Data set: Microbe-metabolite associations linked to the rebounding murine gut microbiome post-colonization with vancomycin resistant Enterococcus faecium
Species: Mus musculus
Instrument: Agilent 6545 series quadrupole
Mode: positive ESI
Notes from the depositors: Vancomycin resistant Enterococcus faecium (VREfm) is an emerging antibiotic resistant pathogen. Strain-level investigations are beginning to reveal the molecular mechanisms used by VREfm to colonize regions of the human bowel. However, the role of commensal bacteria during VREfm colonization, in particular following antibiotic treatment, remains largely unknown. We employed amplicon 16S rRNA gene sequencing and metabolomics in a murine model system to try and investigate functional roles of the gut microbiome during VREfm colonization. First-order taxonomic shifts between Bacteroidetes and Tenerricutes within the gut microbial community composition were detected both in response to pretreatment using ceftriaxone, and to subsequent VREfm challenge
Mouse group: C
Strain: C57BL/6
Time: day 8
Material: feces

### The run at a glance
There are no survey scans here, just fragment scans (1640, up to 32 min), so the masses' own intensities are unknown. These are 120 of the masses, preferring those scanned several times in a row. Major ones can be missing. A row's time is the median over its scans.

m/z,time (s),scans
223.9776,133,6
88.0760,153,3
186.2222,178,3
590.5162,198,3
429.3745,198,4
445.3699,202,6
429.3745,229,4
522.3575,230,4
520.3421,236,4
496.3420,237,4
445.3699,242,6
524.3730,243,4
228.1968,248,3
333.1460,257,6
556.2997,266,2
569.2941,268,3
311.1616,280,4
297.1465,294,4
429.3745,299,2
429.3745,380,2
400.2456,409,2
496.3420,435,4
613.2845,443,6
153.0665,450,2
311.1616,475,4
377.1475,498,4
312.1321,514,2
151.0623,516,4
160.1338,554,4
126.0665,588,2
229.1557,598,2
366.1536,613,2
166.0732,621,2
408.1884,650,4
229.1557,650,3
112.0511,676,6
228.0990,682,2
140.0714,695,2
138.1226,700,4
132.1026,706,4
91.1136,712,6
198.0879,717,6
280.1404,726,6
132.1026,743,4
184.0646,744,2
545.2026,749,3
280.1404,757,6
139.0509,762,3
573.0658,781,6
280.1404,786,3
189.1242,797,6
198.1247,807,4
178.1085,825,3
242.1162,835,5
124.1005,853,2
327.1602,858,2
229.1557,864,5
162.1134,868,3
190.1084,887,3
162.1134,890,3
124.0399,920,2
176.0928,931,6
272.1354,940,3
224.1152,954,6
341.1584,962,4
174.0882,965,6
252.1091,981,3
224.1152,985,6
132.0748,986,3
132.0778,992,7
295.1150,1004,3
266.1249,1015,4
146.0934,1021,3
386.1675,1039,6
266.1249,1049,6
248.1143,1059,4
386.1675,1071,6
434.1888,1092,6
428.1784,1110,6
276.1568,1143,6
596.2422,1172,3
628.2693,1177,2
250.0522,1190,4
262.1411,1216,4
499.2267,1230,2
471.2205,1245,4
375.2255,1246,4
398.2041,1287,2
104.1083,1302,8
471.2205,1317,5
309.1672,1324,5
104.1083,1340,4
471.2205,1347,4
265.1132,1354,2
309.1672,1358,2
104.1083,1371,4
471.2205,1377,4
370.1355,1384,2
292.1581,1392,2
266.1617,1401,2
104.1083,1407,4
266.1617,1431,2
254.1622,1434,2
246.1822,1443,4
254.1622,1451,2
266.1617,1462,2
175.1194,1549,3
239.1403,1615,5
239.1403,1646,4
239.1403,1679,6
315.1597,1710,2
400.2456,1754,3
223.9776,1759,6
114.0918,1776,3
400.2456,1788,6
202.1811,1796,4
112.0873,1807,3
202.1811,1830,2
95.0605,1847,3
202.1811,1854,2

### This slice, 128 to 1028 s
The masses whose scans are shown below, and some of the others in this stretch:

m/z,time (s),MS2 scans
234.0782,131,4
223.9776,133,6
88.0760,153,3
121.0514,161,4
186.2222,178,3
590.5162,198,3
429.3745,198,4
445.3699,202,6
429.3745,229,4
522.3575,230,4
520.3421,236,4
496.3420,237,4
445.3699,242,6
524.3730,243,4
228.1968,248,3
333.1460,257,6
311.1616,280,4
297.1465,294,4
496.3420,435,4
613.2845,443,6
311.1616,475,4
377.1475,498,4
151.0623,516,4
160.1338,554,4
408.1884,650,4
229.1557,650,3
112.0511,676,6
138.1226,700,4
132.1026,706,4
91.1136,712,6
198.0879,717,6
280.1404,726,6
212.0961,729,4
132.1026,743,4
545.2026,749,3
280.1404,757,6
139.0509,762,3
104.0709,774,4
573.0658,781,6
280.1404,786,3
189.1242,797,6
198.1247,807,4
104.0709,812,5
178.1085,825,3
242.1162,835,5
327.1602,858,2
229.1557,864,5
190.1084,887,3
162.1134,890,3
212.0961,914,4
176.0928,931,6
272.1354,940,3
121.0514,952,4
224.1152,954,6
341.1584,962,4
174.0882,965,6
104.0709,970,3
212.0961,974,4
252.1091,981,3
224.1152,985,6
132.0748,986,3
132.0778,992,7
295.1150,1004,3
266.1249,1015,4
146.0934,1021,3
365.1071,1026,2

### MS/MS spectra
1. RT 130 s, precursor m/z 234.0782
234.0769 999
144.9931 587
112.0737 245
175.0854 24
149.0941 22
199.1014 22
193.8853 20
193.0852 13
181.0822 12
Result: Likely formula C7H17NO4S ([M+Na]+, ion C7H17NNaO4S+). Confidence 0.97. Likely class: Organic sulfonic acids and derivatives.
Peak assignments: m/z 234.0769 precursor | m/z 144.9931 C3H6NaO3S+ loss of C4H11NO | m/z 112.0737 C4H11NNaO+ loss of C3H6O3S
Candidates for C7H17NO4S [M+Na]+, with the chance of each: C[N+](C)(CCO)CCCS(=O)(=O)[O-]: 32% | none of these: 68%

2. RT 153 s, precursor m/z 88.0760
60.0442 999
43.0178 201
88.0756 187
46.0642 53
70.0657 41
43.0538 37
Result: Ion formula C4H10NO+; adduct and structure open. Confidence 1.00.
Peak assignments: m/z 88.0756 precursor | m/z 70.0657 C4H8N+ loss of H2O | m/z 60.0442 C2H6NO+ loss of C2H4 | m/z 46.0642 C2H8N+ loss of C2H2O | m/z 43.0178 C2H3O+ loss of C2H7N

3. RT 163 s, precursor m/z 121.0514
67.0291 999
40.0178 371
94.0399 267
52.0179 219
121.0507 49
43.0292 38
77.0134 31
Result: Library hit: Purine; C5H4N4; [M+H]+; c1ncc2nc[nH]c2n1.
Peak assignments: m/z 121.0507 precursor | m/z 94.0399 C4H4N3+ loss of HCN | m/z 67.0291 C3H3N2+ loss of C2H2N2 | m/z 52.0179 C3H2N+ loss of C2H3N3 | m/z 40.0178 C2H2N+ loss of C3H3N3

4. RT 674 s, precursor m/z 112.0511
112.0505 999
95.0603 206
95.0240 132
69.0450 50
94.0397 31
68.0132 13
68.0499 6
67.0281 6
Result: Ion formula C4H6N3O+; adduct and structure open. Confidence 1.00.
Peak assignments: m/z 112.0505 precursor | m/z 95.0240 C4H3N2O+ loss of NH3 | m/z 94.0397 C4H4N3+ loss of H2O | m/z 69.0450 C3H5N2+ loss of HNCO | m/z 68.0132 C3H2NO+ loss of CH4N2

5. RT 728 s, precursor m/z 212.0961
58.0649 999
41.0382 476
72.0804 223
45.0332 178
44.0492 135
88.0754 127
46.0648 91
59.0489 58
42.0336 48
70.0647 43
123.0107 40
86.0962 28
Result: [M]+ of C7H18NO4S, probably C[N+](C)(CCO)CCCS(=O)(=O)[O-]. Confidence 0.81. Likely class: Organic sulfonic acids and derivatives.
Peak assignments: m/z 123.0107 C3H7O3S+ loss of C4H11NO | m/z 88.0754 C4H10NO+ loss of C3H8O3S | m/z 72.0804 C4H10N+ loss of C3H8O4S | m/z 70.0647 C4H8N+ | m/z 59.0489 C3H7O+ loss of C4H11NO3S | m/z 58.0649 C3H8N+ dimethyliminium | m/z 46.0648 C2H8N+ loss of C5H10O4S | m/z 45.0332 C2H5O+ loss of C5H13NO3S | m/z 44.0492 C2H6N+ loss of C5H12O4S | m/z 42.0336 C2H4N+ | m/z 41.0382 C3H5+
Candidates for C7H17NO4S [M]+, with the chance of each: C[N+](C)(CCO)CCCS(=O)(=O)[O-]: 81% | none of these: 19%

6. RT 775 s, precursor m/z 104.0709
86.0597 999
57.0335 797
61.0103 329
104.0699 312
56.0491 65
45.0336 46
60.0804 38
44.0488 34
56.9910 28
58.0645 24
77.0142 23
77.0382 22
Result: Tentatively 3-aminoisobutanoic acid, CC(CN)C(=O)O (C4H9NO2, [M+H]+). Confidence 0.59.
Peak assignments: m/z 104.0699 precursor | m/z 86.0597 C4H8NO+ loss of H2O | m/z 57.0335 C3H5O+ loss of CH5NO | m/z 56.0491 C3H6N+ loss of CH4O2 | m/z 45.0336 C2H5O+ loss of C2H5NO
Candidates for C4H9NO2 [M+H]+, with the chance of each: 3-aminoisobutanoic acid, CC(CN)C(=O)O: 59% | none of these: 41%

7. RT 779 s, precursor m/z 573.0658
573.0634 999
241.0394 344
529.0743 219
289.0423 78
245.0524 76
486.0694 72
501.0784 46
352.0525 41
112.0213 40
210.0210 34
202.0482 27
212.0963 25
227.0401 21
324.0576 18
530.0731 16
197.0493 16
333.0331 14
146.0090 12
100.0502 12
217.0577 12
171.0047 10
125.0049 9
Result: Tentative composition C18H21N8O8S3+. Confidence 0.55.
Peak assignments: m/z 573.0634 precursor | m/z 529.0743 C17H21N8O6S3+ loss of CO2 | m/z 501.0784 C16H21N8O5S3+ loss of C2O3 | m/z 333.0331 C11H9N8OS2+ | m/z 212.0963 C8H14N5S+ | m/z 202.0482 C3H12N3O5S+ | m/z 197.0493 C7H9N4OS+ | m/z 112.0213 C5H6NS+

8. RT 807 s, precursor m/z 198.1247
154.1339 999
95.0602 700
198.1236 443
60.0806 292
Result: [M+H]+ of C9H15N3O2, probably Hercynine, C[N+](C)(C)C(Cc1cnc[nH]1)C(=O)[O-]. Confidence 0.70.
Peak assignments: m/z 198.1236 precursor | m/z 154.1339 C8H16N3+ loss of CO2 | m/z 95.0602 C5H7N2+ loss of C4H9NO2 | m/z 60.0806 C3H10N+ protonated trimethylamine
Candidates for C9H15N3O2 [M+H]+, with the chance of each: Hercynine, C[N+](C)(C)C(Cc1cnc[nH]1)C(=O)[O-]: 70% | none of these: 30%

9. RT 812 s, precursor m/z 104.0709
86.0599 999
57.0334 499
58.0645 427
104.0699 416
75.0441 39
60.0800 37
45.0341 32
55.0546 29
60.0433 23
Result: Tentatively 3-aminoisobutanoic acid, CC(CN)C(=O)O or a related isomer (C4H9NO2, [M+H]+). Confidence 0.69.
Peak assignments: m/z 104.0699 precursor | m/z 86.0599 C4H8NO+ loss of H2O | m/z 58.0645 C3H8N+ loss of CH2O2 | m/z 57.0334 C3H5O+ loss of CH5NO
Candidates for C4H9NO2 [M+H]+, with the chance of each: 3-aminoisobutanoic acid, CC(CN)C(=O)O: 40% | none of these: 60%

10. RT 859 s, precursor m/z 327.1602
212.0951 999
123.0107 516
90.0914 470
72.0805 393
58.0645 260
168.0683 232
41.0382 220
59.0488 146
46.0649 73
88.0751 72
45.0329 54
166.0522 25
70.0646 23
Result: Candidate ion formulas, none certain: C12H27N2O6S+ 0.58. The first would be C12H26N2O6S as [M+H]+. Assuming C12H27N2O6S+: assigned ions: 212.0951 C7H18NO4S+, 168.0683 C5H14NO3S+, 123.0107 C3H7O3S+, 90.0914 C4H12NO+, 88.0751 C4H10NO+, 72.0805 C4H10N+, 59.0488 C3H7O+, 58.0645 C3H8N+, 46.0649 C2H8N+, 45.0329 C2H5O+, 41.0382 C3H5+.

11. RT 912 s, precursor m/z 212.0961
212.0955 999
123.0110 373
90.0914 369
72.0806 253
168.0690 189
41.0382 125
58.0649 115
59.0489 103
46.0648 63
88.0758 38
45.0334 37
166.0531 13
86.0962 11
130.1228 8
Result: Ion formula C7H18NO4S+; adduct and structure open. Confidence 1.00. Likely class: Organic sulfonic acids and derivatives.
Peak assignments: m/z 212.0955 precursor | m/z 168.0690 C5H14NO3S+ loss of C2H4O | m/z 123.0110 C3H7O3S+ loss of C4H11NO | m/z 90.0914 C4H12NO+ loss of C3H6O3S | m/z 88.0758 C4H10NO+ loss of C3H8O3S | m/z 72.0806 C4H10N+ loss of C3H8O4S | m/z 59.0489 C3H7O+ loss of C4H11NO3S | m/z 58.0649 C3H8N+ loss of C4H10O4S | m/z 46.0648 C2H8N+ loss of C5H10O4S | m/z 45.0334 C2H5O+ loss of C5H13NO3S | m/z 41.0382 C3H5+

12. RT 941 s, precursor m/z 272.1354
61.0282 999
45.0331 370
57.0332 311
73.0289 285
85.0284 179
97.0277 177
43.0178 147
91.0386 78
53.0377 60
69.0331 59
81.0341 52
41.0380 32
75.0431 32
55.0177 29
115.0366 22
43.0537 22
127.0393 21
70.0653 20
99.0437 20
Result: Tentatively 2-(alpha-galactosyl)glycerol, OCC(CO)OC1OC(CO)C(O)C(O)C1O or a related isomer (C9H18O8, [M+NH4]+). This scan alone may not settle the call. Confidence 0.56.
Peak assignments: m/z 97.0277 C5H5O2+ | m/z 91.0386 C3H7O3+ loss of C6H15NO5 | m/z 85.0284 C4H5O2+ | m/z 81.0341 C5H5O+ | m/z 73.0289 C3H5O2+ | m/z 69.0331 C4H5O+ | m/z 61.0282 C2H5O2+ | m/z 57.0332 C3H5O+ | m/z 53.0377 C4H5+ | m/z 45.0331 C2H5O+ | m/z 43.0178 C2H3O+

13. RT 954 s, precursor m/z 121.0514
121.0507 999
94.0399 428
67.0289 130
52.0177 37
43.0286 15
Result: [M+H]+ of C5H4N4, probably Purine, c1ncc2nc[nH]c2n1. Confidence 0.86.
Peak assignments: m/z 121.0507 precursor | m/z 94.0399 C4H4N3+ loss of HCN | m/z 67.0289 C3H3N2+ loss of C2H2N2 | m/z 52.0177 C3H2N+ loss of C2H3N3
Candidates for C5H4N4 [M+H]+, with the chance of each: Purine, c1ncc2nc[nH]c2n1: 86% | none of these: 14%

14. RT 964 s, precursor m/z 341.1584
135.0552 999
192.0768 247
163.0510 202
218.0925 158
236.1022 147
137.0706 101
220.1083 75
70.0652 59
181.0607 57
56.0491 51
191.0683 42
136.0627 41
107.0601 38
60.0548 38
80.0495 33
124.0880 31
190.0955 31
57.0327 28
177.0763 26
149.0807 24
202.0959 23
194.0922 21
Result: Fragments with one fitting formula: 137.0706 C7H9N2O+, 70.0652 C4H8N+, 56.0491 C3H6N+. Candidate ion formulas, none certain: C13H21N6O5+ 0.11.

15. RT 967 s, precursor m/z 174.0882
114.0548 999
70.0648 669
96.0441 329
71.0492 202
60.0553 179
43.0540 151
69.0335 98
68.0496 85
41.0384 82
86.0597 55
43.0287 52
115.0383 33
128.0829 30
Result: Likely formula C6H11N3O3 ([M+H]+, ion C6H12N3O3+). Confidence 0.86. Likely class: Carboxylic acids and derivatives.
Peak assignments: m/z 114.0548 C5H8NO2+ loss of CH4N2O | m/z 96.0441 C5H6NO+ loss of CH6N2O2 | m/z 86.0597 C4H8NO+ loss of C2H4N2O2 | m/z 71.0492 C4H7O+ loss of C2H5N3O2 | m/z 70.0648 C4H8N+ loss of C2H4N2O3 | m/z 69.0335 C4H5O+ loss of C2H7N3O2 | m/z 68.0496 C4H6N+ loss of C2H6N2O3 | m/z 43.0540 C3H7+ loss of C3H5N3O3 | m/z 41.0384 C3H5+ loss of C3H7N3O3
Candidates for C6H11N3O3 [M+H]+, with the chance of each: 2-oxoarginine, N=C(N)NCCCC(=O)C(=O)O: 48% | 5-(hydrazinylmethylideneamino)-2-oxopentanoic acid, NN=CNCCCC(=O)C(=O)O: 4% | none of these: 48%

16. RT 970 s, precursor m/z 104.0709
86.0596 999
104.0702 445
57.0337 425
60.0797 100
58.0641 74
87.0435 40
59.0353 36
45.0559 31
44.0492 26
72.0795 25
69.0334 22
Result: Tentatively 3-aminoisobutanoic acid, CC(CN)C(=O)O or a related isomer (C4H9NO2, [M+H]+). Confidence 0.69.
Peak assignments: m/z 104.0702 precursor | m/z 87.0435 C4H7O2+ loss of NH3 | m/z 86.0596 C4H8NO+ loss of H2O | m/z 60.0797 C3H10N+ loss of CO2 | m/z 58.0641 C3H8N+ loss of CH2O2 | m/z 57.0337 C3H5O+ loss of CH5NO
Candidates for C4H9NO2 [M+H]+, with the chance of each: 3-aminoisobutanoic acid, CC(CN)C(=O)O: 39% | none of these: 61%

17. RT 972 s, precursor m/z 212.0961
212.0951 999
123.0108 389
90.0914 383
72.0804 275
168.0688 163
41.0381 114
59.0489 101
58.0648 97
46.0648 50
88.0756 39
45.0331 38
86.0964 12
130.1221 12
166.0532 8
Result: Ion formula C7H18NO4S+; adduct and structure open. Confidence 1.00.
Peak assignments: m/z 212.0951 precursor | m/z 168.0688 C5H14NO3S+ loss of C2H4O | m/z 123.0108 C3H7O3S+ loss of C4H11NO | m/z 90.0914 C4H12NO+ loss of C3H6O3S | m/z 88.0756 C4H10NO+ loss of C3H8O3S | m/z 72.0804 C4H10N+ loss of C3H8O4S | m/z 59.0489 C3H7O+ loss of C4H11NO3S | m/z 58.0648 C3H8N+ loss of C4H10O4S | m/z 46.0648 C2H8N+ loss of C5H10O4S | m/z 45.0331 C2H5O+ loss of C5H13NO3S | m/z 41.0381 C3H5+

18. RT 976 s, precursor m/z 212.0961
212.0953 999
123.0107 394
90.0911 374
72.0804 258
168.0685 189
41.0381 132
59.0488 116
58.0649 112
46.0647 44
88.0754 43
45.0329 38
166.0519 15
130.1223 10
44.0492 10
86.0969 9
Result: Ion formula C7H18NO4S+; adduct and structure open. Confidence 1.00.
Peak assignments: m/z 212.0953 precursor | m/z 168.0685 C5H14NO3S+ loss of C2H4O | m/z 123.0107 C3H7O3S+ loss of C4H11NO | m/z 90.0911 C4H12NO+ loss of C3H6O3S | m/z 88.0754 C4H10NO+ loss of C3H8O3S | m/z 72.0804 C4H10N+ loss of C3H8O4S | m/z 59.0488 C3H7O+ loss of C4H11NO3S | m/z 58.0649 C3H8N+ loss of C4H10O4S | m/z 46.0647 C2H8N+ loss of C5H10O4S | m/z 45.0329 C2H5O+ loss of C5H13NO3S | m/z 41.0381 C3H5+

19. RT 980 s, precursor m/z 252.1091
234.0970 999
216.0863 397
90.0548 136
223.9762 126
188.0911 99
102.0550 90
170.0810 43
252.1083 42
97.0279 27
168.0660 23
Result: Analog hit: a known compound | O=CC(NCC(O)CO)C(O)C(O)C(O)CO | [M+H]+ | delta -2.0157 | -H2. 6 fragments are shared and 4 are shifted. Formula C9H17NO7, [M+H]+. The formula is firmer than the structure.
Peak assignments: m/z 252.1083 precursor | m/z 234.0970 C9H16NO6+ loss of H2O | m/z 216.0863 C9H14NO5+ loss of 2 H2O | m/z 188.0911 C8H14NO4+ loss of CH2O2 + H2O | m/z 170.0810 C8H12NO3+ | m/z 168.0660 C8H10NO3+ | m/z 102.0550 C4H8NO2+ loss of C5H10O5 | m/z 97.0279 C5H5O2+ | m/z 90.0548 C3H8NO2+ loss of C6H10O5

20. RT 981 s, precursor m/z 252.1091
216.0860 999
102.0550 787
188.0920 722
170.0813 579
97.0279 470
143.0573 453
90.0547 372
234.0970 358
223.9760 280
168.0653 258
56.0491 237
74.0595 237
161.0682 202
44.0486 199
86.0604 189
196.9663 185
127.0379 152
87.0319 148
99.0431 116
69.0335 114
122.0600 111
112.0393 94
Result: Likely formula C9H17NO7 ([M+H]+, ion C9H18NO7+). Confidence 0.97. Likely class: Carboxylic acids and derivatives.
Peak assignments: m/z 234.0970 C9H16NO6+ loss of H2O | m/z 216.0860 C9H14NO5+ loss of 2 H2O | m/z 188.0920 C8H14NO4+ loss of CH2O2 + H2O | m/z 170.0813 C8H12NO3+ | m/z 168.0653 C8H10NO3+ | m/z 127.0379 C6H7O3+ | m/z 122.0600 C7H8NO+ | m/z 112.0393 C5H6NO2+ | m/z 102.0550 C4H8NO2+ loss of C5H10O5 | m/z 99.0431 C5H7O2+ loss of C4H11NO5 | m/z 97.0279 C5H5O2+ | m/z 90.0547 C3H8NO2+ loss of C6H10O5 | m/z 86.0604 C4H8NO+ loss of C5H10O6 | m/z 74.0595 C3H8NO+ loss of C6H10O6 | m/z 69.0335 C4H5O+ loss of C5H13NO6 | m/z 56.0491 C3H6N+ loss of C6H12O7 | m/z 44.0486 C2H6N+
Candidates for C9H17NO7 [M+H]+, with the chance of each: N-(1-Deoxy-1-fructosyl)alanine, CC(NCC1(O)OC(CO)C(O)C1O)C(=O)O: 17% | N-(1-deoxy-fructopyranos-1-yl)-alanine betaine, CC(NCC1(O)OCC(O)C(O)C1O)C(=O)O: 11% | CC(NCC(=O)C(O)C(O)C(O)CO)C(=O)O: 6% | CC(NC(C=O)C(O)C(O)C(O)CO)C(=O)O: 4% | CC(NC1(CO)OCC(O)C(O)C1O)C(=O)O: 4% | none of these: 58%

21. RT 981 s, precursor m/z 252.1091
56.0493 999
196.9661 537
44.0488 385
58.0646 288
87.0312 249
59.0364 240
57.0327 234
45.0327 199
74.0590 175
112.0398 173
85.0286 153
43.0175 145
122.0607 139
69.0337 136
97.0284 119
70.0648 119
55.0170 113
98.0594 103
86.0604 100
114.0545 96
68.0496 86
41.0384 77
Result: Likely formula C9H17NO7 ([M+H]+, ion C9H18NO7+). Confidence 0.94.
Peak assignments: m/z 122.0607 C7H8NO+ | m/z 114.0545 C5H8NO2+ loss of C4H10O5 | m/z 112.0398 C5H6NO2+ | m/z 98.0594 C5H8NO+ loss of C4H10O6 | m/z 97.0284 C5H5O2+ | m/z 86.0604 C4H8NO+ loss of C5H10O6 | m/z 85.0286 C4H5O2+ loss of C5H13NO5 | m/z 74.0590 C3H8NO+ loss of C6H10O6 | m/z 70.0648 C4H8N+ loss of C5H10O7 | m/z 69.0337 C4H5O+ loss of C5H13NO6 | m/z 68.0496 C4H6N+ loss of C5H12O7 | m/z 58.0646 C3H8N+ loss of C6H10O7 | m/z 57.0327 C3H5O+ loss of C6H13NO6 | m/z 56.0493 C3H6N+ loss of C6H12O7 | m/z 55.0170 C3H3O+ loss of C6H15NO6 | m/z 45.0327 C2H5O+ | m/z 44.0488 C2H6N+ | m/z 43.0175 C2H3O+ | m/z 41.0384 C3H5+
Candidates for C9H17NO7 [M+H]+, with the chance of each: CC(OC(C(N)C=O)C(O)C(O)CO)C(=O)O: 15% | CC(NC(C=O)C(O)C(O)C(O)CO)C(=O)O: 10% | N-(1-deoxy-fructopyranos-1-yl)-alanine betaine, CC(NCC1(O)OCC(O)C(O)C1O)C(=O)O: 4% | none of these: 71%

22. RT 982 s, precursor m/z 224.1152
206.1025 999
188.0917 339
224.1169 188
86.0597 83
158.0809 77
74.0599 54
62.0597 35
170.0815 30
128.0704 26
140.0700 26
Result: Formula C9H13N5O2 ([M+H]+), rings plus double bonds: 6. No structure assigned.
Peak assignments: m/z 206.1025 C9H12N5O+ loss of H2O | m/z 188.0917 C9H10N5+ loss of 2 H2O | m/z 86.0597 C4H8NO+ loss of C5H6N4O | m/z 74.0599 C3H8NO+ loss of C6H6N4O

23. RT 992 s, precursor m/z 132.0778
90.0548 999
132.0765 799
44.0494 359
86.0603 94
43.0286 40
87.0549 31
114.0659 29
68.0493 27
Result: Level 2: Creatine | C4H9N3O2 | [M+H]+ | CN(CC(=O)O)C(=N)N.
Peak assignments: m/z 132.0765 precursor | m/z 114.0659 C4H8N3O+ loss of H2O | m/z 90.0548 C3H8NO2+ loss of CH2N2 | m/z 87.0549 C3H7N2O+ loss of CH3NO | m/z 44.0494 C2H6N+ loss of C2H4N2O2

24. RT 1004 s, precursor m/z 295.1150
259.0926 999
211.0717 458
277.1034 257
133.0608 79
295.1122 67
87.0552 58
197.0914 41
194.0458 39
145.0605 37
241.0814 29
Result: Likely formula C10H18N2O8 ([M+H]+, ion C10H19N2O8+). Confidence 0.97.
Peak assignments: m/z 295.1122 precursor | m/z 259.0926 C10H15N2O6+ loss of 2 H2O | m/z 211.0717 C9H11N2O4+ | m/z 197.0914 C9H13N2O3+ | m/z 133.0608 C4H9N2O3+ loss of C6H10O5 | m/z 87.0552 C3H7N2O+
Candidates for C10H18N2O8 [M+H]+, with the chance of each: Fructose-asparagine, NC(=O)CC(NCC(=O)C(O)C(O)C(O)CO)C(=O)O: 31% | NC(=O)CC(NCC1(O)OCC(O)C(O)C1O)C(=O)O: 4% | NC(=O)CC(NC(C=O)C(O)C(O)C(O)CO)C(=O)O (in silico): 4% | none of these: 61%

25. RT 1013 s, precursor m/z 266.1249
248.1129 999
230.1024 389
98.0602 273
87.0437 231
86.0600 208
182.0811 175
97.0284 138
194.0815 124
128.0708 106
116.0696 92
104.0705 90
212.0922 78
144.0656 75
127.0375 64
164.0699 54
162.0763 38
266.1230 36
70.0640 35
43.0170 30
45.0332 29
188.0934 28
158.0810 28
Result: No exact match. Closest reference: a known compound, O=CC(NCC(O)C(O)CO)C(O)C(O)C(O)CO ([M+H]+ 284.1340), shifted by -18.0106 (-H2O). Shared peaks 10, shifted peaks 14. That gives C10H20NO7+. Suggests water lost: an anhydro form, or an in-source dehydration ion of the same compound. The scaffold is a hypothesis.
Peak assignments: m/z 266.1230 precursor | m/z 248.1129 C10H18NO6+ loss of H2O | m/z 230.1024 C10H16NO5+ loss of 2 H2O | m/z 194.0815 C10H12NO3+ | m/z 182.0811 C9H12NO3+ | m/z 164.0699 C9H10NO2+ | m/z 158.0810 C7H12NO3+ loss of C3H8O4 | m/z 144.0656 C6H10NO3+ loss of C4H10O4 | m/z 128.0708 C6H10NO2+ loss of C4H10O5 | m/z 116.0696 C5H10NO2+ loss of C5H10O5 | m/z 104.0705 C4H10NO2+ loss of C6H10O5 | m/z 98.0602 C5H8NO+ loss of C5H12O6 | m/z 97.0284 C5H5O2+ | m/z 87.0437 C4H7O2+ loss of C6H13NO5 | m/z 86.0600 C4H8NO+ loss of C6H12O6

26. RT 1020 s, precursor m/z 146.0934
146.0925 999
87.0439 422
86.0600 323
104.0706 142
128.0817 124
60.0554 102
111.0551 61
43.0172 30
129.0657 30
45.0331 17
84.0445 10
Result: [M+H]+, C5H11N3O2, N=C(N)NCCCC(=O)O, 4-guanidinobutanoic acid [level 2] Isomers are not excluded.
Peak assignments: m/z 146.0925 precursor | m/z 129.0657 C5H9N2O2+ loss of NH3 | m/z 128.0817 C5H10N3O+ loss of H2O | m/z 111.0551 C5H7N2O+ loss of H2O + NH3 | m/z 104.0706 C4H10NO2+ loss of CH2N2 | m/z 87.0439 C4H7O2+ from *CCCC(=O)O | m/z 86.0600 C4H8NO+ loss of CH4N2O | m/z 45.0331 C2H5O+ loss of C3H7N3O | m/z 43.0172 C2H3O+ loss of C3H9N3O

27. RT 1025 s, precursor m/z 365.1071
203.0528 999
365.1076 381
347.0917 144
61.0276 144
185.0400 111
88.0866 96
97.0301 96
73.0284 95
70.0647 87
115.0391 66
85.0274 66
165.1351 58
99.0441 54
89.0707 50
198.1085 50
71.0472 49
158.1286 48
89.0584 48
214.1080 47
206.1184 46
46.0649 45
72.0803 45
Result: Ion formula C12H22NaO11+; adduct and structure open. Confidence 0.99.
Peak assignments: m/z 365.1076 precursor | m/z 203.0528 C6H12NaO6+ loss of C6H10O5 | m/z 115.0391 C5H7O3+ | m/z 99.0441 C5H7O2+ | m/z 85.0274 C4H5O2+ | m/z 73.0284 C3H5O2+ | m/z 61.0276 C2H5O2+

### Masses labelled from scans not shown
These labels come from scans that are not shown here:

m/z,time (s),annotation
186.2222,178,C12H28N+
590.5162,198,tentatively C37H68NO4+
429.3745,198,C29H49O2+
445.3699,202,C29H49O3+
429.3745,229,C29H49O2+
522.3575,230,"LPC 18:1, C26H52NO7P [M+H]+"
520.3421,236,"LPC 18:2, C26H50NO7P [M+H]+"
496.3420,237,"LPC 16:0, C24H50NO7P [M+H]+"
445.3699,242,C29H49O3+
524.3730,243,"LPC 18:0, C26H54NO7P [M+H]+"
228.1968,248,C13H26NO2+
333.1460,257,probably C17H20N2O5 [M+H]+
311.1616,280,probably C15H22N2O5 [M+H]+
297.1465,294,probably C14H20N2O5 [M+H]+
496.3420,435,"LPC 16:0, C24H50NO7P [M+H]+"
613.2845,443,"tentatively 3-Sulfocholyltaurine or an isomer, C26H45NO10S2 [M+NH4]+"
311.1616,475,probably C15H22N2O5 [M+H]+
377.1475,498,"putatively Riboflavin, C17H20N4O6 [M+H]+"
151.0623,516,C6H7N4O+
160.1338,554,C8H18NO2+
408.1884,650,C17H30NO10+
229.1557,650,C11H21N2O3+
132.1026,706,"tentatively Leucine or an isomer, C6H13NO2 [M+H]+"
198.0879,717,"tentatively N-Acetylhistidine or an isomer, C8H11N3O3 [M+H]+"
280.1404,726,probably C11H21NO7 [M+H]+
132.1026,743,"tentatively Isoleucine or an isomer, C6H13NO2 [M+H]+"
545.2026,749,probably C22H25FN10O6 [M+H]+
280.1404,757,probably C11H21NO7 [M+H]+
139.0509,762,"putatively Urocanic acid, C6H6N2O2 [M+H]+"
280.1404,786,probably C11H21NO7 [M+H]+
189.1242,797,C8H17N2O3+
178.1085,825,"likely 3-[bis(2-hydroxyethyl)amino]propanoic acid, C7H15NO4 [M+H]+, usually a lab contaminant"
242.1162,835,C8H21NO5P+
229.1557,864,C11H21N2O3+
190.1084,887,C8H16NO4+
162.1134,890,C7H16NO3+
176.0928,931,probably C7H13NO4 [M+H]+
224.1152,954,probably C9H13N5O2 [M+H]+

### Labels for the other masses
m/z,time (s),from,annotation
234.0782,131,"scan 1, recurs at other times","probably C7H17NO4S [M+Na]+ (perhaps background, or a peak's tail)"
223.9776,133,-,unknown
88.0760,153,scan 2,C4H10NO+
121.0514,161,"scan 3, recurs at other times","putatively Purine, C5H4N4 [M+H]+ (perhaps background, or a peak's tail)"
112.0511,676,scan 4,C4H6N3O+
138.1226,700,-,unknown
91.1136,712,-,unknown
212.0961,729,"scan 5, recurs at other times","likely C[N+](C)(CCO)CCCS(=O)(=O)[O-], C7H18NO4S [M]+, usually a lab contaminant (perhaps background, or a peak's tail)"
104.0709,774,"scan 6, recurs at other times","tentatively 3-aminoisobutanoic acid, C4H9NO2 [M+H]+ (perhaps background, or a peak's tail)"
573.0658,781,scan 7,tentatively C18H21N8O8S3+
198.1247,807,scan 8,"likely Hercynine, C9H15N3O2 [M+H]+"
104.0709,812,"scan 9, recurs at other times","tentatively 3-aminoisobutanoic acid or an isomer, C4H9NO2 [M+H]+ (perhaps background, or a peak's tail)"
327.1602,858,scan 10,unknown
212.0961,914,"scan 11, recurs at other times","C7H18NO4S+ (perhaps background, or a peak's tail)"
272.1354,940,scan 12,"tentatively 2-(alpha-galactosyl)glycerol or an isomer, C9H18O8 [M+NH4]+"
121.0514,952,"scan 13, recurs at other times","likely Purine, C5H4N4 [M+H]+ (perhaps background, or a peak's tail)"
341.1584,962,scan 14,unknown
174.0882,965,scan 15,probably C6H11N3O3 [M+H]+
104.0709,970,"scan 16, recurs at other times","tentatively 3-aminoisobutanoic acid or an isomer, C4H9NO2 [M+H]+ (perhaps background, or a peak's tail)"
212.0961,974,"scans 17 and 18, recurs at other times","C7H18NO4S+ (perhaps background, or a peak's tail)"
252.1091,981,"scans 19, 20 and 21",probably C9H17NO7 [M+H]+
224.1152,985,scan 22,probably C9H13N5O2 [M+H]+
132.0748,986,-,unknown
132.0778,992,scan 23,"putatively Creatine, C4H9N3O2 [M+H]+"
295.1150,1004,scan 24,probably C10H18N2O8 [M+H]+
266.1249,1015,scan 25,C10H20NO7+
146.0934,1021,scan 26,"putatively 4-guanidinobutanoic acid, C5H11N3O2 [M+H]+"
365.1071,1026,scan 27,C12H22NaO11+